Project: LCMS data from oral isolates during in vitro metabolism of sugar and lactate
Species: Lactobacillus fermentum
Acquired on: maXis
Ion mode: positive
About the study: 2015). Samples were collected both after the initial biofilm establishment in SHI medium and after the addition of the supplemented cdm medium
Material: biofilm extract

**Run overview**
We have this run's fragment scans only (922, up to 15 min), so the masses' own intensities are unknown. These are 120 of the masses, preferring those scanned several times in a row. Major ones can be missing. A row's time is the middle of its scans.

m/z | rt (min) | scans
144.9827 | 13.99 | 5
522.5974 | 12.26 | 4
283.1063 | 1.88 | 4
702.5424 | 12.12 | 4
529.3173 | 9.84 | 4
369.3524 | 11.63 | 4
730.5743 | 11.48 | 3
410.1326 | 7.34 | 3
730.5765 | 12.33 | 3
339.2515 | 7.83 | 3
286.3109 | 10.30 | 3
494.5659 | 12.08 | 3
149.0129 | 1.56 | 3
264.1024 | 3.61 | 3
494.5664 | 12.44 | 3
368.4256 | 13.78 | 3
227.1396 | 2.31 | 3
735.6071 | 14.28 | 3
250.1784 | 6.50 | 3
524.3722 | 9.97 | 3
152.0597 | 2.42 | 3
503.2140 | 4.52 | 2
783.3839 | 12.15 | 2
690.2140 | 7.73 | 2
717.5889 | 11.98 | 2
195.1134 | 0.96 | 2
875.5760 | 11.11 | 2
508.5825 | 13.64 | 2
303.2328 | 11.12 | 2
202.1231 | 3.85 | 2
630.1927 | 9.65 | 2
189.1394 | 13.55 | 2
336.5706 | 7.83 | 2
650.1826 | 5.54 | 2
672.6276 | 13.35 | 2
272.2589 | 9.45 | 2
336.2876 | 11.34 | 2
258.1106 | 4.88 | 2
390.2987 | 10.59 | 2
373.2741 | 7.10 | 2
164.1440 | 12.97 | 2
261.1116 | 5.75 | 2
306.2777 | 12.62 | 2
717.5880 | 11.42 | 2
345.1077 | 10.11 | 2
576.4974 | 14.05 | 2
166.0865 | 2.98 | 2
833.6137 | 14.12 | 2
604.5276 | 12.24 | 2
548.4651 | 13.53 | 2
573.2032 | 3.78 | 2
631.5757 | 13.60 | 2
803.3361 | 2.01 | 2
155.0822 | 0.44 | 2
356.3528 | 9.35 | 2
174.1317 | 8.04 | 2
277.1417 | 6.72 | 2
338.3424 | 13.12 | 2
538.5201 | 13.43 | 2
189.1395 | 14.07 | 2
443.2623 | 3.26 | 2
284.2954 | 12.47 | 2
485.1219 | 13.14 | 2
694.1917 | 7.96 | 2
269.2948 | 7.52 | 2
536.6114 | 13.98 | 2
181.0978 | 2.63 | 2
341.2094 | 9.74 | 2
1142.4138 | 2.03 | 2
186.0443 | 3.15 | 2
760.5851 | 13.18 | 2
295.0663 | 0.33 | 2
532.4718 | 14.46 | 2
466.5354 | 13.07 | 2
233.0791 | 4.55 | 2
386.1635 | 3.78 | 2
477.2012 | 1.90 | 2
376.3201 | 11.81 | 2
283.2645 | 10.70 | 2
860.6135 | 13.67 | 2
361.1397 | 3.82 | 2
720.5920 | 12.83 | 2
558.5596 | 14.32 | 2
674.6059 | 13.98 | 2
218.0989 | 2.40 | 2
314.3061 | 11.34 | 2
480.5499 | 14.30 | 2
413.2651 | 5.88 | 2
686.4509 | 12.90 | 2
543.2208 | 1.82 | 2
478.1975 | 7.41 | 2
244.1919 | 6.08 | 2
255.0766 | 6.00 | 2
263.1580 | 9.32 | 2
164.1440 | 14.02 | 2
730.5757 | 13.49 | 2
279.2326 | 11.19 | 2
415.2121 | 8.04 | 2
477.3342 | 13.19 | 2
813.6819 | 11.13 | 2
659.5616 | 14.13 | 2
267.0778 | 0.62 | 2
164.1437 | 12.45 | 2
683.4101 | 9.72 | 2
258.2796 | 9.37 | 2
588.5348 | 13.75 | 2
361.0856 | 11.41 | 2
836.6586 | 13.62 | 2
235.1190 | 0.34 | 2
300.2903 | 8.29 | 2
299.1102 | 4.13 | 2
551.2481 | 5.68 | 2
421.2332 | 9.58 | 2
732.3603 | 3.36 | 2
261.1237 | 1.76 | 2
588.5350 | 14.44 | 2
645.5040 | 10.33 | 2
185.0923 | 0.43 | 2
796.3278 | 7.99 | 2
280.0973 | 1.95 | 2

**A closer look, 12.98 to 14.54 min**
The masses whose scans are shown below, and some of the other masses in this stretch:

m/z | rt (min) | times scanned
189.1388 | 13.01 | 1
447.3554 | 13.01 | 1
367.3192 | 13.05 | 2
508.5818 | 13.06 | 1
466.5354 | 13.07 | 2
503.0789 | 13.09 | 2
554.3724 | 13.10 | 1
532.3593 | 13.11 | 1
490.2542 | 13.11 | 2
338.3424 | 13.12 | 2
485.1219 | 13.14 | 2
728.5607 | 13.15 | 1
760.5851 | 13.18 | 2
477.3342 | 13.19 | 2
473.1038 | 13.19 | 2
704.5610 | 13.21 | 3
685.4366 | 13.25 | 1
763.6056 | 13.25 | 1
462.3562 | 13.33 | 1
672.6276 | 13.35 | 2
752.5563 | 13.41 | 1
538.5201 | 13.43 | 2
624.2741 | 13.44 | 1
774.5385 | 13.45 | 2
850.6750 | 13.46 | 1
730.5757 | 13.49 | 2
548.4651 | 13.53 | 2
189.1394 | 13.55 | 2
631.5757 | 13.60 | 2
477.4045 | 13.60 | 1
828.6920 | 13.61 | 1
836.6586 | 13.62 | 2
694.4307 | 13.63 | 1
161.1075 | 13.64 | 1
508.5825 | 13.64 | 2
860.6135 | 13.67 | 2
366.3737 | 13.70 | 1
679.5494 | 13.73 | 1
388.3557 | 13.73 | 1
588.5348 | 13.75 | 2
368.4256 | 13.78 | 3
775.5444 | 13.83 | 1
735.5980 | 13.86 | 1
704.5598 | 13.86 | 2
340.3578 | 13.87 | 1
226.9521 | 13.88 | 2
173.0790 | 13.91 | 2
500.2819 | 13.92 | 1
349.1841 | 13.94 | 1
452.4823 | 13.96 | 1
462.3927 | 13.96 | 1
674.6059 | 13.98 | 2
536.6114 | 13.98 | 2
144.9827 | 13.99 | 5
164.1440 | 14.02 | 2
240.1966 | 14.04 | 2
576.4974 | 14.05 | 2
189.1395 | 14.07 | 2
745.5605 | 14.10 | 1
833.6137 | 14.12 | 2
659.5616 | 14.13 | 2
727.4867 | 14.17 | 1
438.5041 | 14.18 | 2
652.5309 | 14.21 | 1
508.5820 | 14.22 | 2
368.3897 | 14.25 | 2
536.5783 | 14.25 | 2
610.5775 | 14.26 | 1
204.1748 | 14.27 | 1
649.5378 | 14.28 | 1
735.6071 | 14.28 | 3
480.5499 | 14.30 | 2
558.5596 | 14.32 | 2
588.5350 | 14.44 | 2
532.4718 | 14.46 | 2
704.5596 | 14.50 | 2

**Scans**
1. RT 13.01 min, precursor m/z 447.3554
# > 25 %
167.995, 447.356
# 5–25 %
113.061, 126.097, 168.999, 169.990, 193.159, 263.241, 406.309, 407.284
Fragments with one fitting formula: 113.061 C6H9O2+. No confident formula. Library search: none.

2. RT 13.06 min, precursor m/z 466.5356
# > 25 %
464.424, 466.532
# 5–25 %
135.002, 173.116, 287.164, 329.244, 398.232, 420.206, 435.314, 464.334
Ion formula probably C32H68N+. This scan alone may not settle the call.

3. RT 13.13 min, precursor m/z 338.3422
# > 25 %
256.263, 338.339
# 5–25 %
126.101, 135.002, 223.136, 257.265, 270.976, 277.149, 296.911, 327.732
Ion formula C22H44NO+; adduct and structure open. This scan alone may not settle the call.

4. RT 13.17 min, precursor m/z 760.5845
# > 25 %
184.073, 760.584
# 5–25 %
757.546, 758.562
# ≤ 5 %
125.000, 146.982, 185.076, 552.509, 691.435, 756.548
Ion formula C42H83NO8P+; adduct and structure open. Class: Glycerophospholipids.

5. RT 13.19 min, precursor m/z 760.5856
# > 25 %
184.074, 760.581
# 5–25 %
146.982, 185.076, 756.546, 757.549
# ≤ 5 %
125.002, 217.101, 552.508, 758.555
Probably PC 34:1, C42H82NO8P, as [M+H]+.

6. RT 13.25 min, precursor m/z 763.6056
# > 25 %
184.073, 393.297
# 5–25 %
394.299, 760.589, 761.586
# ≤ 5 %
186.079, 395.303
Ion formula C44H84NaO8+; adduct and structure open. Class: Fatty Acyls.

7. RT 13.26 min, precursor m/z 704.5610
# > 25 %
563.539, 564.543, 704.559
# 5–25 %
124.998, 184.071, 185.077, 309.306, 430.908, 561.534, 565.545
Mass differences fit C2H8NO4P to 563.539. Ion formula probably C39H79NO7P+.

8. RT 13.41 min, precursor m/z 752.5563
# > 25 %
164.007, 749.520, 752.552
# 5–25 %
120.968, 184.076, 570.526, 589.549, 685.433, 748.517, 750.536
Ion formula C41H80NNaO7P+; adduct and structure open. Class: Glycerophospholipids. This ion alone may not settle the call.

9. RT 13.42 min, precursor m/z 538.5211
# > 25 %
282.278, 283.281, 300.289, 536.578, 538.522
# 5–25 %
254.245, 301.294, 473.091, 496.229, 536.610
Fragments: 300.289 C18H38NO2+, 282.278 C18H36NO+. Ion formula probably C34H68NO3+.

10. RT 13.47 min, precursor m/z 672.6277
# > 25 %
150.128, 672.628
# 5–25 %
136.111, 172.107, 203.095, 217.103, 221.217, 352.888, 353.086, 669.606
Ion formula probably C42H83NNaO3+. This ion alone may not settle the call.

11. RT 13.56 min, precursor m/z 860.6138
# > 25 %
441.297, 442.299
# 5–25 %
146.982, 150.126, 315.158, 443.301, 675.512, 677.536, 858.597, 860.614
Ion formula C52H84NaO8+; adduct and structure open. The selected precursor is its M+1 isotope peak.

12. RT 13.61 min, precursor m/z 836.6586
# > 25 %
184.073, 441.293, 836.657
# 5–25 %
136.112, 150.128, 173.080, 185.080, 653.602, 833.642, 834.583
Assigned ions: 185.080 C9H13O4+, 184.073 C5H15NO4P+, 173.080 C8H13O4+, 150.128 C10H16N+, 136.112 C9H14N+. Formula only (level 4): ion C49H91NO7P+; adduct uncertain.

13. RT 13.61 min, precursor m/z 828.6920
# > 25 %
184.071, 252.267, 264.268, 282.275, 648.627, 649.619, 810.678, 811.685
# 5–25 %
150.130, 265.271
[M+H]+ of PC O-40:2, C48H94NO7P (rule-based lipid annotation). Sum composition; the individual chains are not resolved.

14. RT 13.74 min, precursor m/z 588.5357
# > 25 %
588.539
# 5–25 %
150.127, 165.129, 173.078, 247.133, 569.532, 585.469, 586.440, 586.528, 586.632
Ion formula probably C36H71NNaO3+. This ion alone may not settle the call.

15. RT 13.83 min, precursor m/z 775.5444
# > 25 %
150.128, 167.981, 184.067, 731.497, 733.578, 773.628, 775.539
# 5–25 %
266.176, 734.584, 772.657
Fragments with one fitting formula: 150.128 C10H16N+. No confident formula. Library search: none.

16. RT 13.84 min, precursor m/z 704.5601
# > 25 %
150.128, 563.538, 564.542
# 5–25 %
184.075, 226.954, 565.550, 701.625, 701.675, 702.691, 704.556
Mass differences fit C2H8NO4P to 563.538. Assigned ions: 563.538 C37H71O3+, 150.128 C10H16N+. Ion formula probably C39H79NO7P+. Class: Glycerophospholipids.

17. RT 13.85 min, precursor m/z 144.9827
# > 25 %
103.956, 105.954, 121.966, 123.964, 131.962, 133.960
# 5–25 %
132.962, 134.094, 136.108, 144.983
Reads as inorganic or metal-containing ion.

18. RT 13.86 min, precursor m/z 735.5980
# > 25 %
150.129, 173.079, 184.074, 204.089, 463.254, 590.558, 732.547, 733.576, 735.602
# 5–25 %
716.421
Fragments with one fitting formula: 150.129 C10H16N+. No confident formula. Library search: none.

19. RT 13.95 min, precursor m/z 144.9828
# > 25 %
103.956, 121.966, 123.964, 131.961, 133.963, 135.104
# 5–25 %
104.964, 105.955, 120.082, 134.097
Reads as inorganic or metal-containing ion.

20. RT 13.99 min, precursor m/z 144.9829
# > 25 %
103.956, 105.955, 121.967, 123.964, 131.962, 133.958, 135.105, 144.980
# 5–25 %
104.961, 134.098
Reads as inorganic or metal-containing ion. This scan alone may not settle the call.

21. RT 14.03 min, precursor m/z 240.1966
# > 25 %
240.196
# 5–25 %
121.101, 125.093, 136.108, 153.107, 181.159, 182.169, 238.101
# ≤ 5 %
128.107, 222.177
Ion formula probably C14H26NO2+. This scan alone may not settle the call.

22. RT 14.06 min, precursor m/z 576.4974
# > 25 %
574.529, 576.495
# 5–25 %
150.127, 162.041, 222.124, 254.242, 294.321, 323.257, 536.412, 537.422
Ion formula probably C34H67NNaO4+. This ion alone may not settle the call.

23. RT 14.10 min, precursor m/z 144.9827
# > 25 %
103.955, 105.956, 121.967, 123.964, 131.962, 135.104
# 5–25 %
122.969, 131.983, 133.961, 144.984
Reads as inorganic or metal-containing ion.

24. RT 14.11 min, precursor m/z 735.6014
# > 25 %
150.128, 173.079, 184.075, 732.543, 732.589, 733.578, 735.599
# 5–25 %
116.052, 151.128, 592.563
Fragments with one fitting formula: 150.128 C10H16N+. No confident formula. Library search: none.

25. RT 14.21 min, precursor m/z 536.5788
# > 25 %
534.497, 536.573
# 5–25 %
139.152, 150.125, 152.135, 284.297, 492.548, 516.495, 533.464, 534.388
Ion formula probably C36H74NO+. This scan alone may not settle the call.

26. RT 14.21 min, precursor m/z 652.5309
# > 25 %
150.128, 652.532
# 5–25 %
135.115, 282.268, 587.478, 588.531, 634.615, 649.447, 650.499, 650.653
Fragments with one fitting formula: 150.128 C10H16N+. No confident formula. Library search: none.

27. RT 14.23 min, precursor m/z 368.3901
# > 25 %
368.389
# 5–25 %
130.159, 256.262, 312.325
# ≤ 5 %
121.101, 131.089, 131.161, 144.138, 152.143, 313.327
Mass differences fit C4H8 to 312.325. Assigned ions: 312.325 C20H42NO+, 256.262 C16H34NO+, 152.143 C10H18N+, 144.138 C8H18NO+, 130.159 C8H20N+, 121.101 C9H13+. Ion formula probably C24H50NO+.

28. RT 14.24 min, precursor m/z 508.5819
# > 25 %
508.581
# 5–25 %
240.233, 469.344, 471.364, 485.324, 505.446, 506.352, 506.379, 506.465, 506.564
No confident formula. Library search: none.

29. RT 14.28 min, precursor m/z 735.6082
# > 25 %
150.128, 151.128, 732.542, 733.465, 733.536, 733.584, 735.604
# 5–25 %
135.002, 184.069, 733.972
Fragments with one fitting formula: 150.128 C10H16N+. No confident formula. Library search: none.

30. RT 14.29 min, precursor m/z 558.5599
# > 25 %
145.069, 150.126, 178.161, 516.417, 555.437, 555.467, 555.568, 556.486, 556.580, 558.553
Ion formula probably C36H73NNaO+. This ion alone may not settle the call. Some main peaks are unassigned, so the spectrum may be mixed.

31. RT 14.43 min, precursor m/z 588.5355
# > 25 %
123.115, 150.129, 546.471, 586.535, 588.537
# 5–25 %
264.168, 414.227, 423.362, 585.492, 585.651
Fragments with one fitting formula: 150.129 C10H16N+. No confident formula. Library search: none.

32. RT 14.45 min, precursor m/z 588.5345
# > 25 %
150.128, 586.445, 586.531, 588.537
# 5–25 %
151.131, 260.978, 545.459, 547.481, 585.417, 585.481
Fragments with one fitting formula: 150.128 C10H16N+. No confident formula. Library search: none.

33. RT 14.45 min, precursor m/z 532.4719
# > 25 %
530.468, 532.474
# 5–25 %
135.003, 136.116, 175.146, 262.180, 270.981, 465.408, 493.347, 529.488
Ion formula probably C32H63NNaO3+. This ion alone may not settle the call.

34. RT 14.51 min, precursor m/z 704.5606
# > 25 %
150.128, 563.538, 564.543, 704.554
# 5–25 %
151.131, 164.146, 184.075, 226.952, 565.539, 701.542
Mass differences fit C2H8NO4P to 563.538. Assigned product ions: 563.538 C37H71O3+, 150.128 C10H16N+. Ion formula probably C39H79NO7P+.

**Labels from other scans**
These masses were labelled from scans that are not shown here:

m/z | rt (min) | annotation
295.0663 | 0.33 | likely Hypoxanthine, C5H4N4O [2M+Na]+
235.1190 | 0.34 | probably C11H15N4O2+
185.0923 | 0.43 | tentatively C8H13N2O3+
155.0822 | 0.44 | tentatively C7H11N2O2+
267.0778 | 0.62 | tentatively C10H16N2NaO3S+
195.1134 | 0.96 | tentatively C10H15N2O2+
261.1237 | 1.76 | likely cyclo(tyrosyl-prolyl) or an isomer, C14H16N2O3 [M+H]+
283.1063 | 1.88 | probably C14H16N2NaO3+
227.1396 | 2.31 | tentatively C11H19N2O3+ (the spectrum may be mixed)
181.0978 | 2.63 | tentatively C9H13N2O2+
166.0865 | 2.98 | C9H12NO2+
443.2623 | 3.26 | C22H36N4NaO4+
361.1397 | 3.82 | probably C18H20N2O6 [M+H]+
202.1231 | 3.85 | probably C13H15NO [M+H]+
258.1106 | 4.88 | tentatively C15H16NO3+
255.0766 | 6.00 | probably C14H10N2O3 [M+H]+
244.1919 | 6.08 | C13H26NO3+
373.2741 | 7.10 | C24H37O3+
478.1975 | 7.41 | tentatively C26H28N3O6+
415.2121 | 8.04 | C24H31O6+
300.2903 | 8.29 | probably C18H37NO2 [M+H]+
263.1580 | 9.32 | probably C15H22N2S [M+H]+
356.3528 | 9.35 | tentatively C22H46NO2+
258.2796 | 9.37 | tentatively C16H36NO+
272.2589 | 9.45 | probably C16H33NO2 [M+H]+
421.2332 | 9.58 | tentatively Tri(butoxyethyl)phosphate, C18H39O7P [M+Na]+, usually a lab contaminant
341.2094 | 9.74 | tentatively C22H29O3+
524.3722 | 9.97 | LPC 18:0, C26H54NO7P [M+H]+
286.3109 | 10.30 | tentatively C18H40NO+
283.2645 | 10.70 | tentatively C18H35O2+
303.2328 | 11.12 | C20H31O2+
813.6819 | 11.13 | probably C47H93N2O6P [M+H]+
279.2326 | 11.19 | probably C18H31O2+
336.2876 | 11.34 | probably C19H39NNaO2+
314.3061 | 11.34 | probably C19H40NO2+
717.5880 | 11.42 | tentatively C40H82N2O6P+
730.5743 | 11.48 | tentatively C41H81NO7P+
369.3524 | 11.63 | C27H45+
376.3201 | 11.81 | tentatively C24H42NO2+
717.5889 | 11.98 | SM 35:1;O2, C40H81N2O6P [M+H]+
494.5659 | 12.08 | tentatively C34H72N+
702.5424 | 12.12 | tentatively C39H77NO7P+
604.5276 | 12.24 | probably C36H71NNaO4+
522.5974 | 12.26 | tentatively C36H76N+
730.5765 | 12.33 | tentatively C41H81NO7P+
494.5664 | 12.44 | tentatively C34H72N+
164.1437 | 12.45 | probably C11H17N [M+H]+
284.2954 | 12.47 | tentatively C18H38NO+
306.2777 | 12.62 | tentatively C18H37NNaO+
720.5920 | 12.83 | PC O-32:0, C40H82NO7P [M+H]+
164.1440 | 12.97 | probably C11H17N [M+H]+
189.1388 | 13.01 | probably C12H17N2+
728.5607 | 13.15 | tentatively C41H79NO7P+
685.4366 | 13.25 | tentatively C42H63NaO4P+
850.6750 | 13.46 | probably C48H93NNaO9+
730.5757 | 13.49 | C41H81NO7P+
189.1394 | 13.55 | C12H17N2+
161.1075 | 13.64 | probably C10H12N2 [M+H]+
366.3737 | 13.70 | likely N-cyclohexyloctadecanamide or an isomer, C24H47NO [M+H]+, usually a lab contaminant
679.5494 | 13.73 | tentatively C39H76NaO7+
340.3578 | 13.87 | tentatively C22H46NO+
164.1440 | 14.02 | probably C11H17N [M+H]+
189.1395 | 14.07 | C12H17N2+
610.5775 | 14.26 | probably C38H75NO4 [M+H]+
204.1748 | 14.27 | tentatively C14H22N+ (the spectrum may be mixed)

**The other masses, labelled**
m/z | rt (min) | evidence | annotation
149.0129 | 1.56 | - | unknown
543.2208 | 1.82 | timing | probably [2M+Na]+ of the molecule that gives 261.1237 (likely cyclo(tyrosyl-prolyl) or an isomer)
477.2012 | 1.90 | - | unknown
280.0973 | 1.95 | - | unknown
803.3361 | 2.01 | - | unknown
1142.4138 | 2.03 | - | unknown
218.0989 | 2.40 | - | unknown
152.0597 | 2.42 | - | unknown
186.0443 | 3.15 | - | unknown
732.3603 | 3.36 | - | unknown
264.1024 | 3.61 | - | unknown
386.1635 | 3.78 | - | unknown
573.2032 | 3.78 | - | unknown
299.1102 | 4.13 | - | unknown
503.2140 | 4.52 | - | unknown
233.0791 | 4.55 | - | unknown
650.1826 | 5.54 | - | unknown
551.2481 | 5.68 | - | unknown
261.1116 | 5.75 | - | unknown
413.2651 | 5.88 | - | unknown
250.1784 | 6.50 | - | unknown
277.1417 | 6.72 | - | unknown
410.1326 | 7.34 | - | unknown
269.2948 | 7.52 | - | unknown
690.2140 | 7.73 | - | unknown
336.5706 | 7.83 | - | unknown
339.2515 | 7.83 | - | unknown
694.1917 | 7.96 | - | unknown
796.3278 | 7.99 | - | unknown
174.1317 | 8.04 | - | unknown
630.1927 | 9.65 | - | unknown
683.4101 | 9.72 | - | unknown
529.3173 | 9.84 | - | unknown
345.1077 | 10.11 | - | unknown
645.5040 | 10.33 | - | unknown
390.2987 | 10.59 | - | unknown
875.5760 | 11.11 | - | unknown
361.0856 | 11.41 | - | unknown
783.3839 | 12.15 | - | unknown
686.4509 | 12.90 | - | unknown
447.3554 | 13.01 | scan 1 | unknown
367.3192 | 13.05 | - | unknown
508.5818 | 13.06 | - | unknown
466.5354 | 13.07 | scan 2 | tentatively C32H68N+
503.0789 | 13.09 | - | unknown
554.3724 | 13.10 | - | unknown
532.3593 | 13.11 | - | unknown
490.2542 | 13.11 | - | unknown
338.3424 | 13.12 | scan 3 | probably C22H44NO+
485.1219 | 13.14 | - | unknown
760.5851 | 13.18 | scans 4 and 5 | likely PC 34:1, C42H82NO8P [M+H]+
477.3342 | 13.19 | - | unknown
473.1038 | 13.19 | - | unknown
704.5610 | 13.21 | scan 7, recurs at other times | tentatively C39H79NO7P+ (perhaps background, or a peak's tail)
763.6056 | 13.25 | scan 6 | C44H84NaO8+
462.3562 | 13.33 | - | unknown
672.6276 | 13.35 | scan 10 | tentatively C42H83NNaO3+
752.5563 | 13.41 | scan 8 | probably C41H80NNaO7P+
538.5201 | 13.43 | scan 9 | tentatively C34H68NO3+
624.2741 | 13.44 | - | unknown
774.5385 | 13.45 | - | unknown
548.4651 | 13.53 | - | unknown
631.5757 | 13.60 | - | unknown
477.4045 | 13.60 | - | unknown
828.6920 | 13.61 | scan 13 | PC O-40:2, C48H94NO7P [M+H]+
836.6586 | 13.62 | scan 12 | C49H91NO7P+
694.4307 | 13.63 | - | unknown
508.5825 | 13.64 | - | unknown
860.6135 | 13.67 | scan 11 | perhaps an isotope peak of C52H84NaO8+
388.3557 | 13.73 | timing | probably [M+Na]+ of the molecule that gives 366.3737 (likely N-cyclohexyloctadecanamide or an isomer), usually a lab contaminant
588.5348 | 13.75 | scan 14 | tentatively C36H71NNaO3+
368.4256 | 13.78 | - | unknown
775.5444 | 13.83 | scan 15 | unknown
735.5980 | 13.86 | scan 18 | unknown
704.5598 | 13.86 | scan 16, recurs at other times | tentatively C39H79NO7P+ (perhaps background, or a peak's tail)
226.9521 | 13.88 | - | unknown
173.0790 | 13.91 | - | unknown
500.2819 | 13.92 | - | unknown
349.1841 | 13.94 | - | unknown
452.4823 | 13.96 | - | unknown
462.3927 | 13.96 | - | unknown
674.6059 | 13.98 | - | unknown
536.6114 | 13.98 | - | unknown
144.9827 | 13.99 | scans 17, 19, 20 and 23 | probably an inorganic or metal-containing ion
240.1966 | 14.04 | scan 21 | tentatively C14H26NO2+
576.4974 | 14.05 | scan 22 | tentatively C34H67NNaO4+
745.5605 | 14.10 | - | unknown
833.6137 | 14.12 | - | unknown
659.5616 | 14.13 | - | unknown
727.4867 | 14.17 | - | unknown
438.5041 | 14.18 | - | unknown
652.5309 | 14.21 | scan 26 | unknown
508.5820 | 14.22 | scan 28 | unknown
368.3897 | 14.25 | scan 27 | tentatively C24H50NO+
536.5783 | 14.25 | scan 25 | tentatively C36H74NO+
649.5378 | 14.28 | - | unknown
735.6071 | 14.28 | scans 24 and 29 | unknown
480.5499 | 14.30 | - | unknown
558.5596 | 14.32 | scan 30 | tentatively C36H73NNaO+ (the spectrum may be mixed)
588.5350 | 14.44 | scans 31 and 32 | unknown
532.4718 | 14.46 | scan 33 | tentatively C32H63NNaO3+
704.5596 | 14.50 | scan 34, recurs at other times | tentatively C39H79NO7P+ (perhaps background, or a peak's tail)

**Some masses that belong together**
- At 1.76 min, 2 masses probably come from one molecule, likely cyclo(tyrosyl-prolyl) or an isomer (C14H16N2O3): 261.1237 [M+H]+ and 543.2208 [2M+Na]+.
- At 13.70 min, 2 masses probably come from one molecule, likely N-cyclohexyloctadecanamide or an isomer (C24H47NO), usually a lab contaminant: 366.3737 [M+H]+ and 388.3557 [M+Na]+.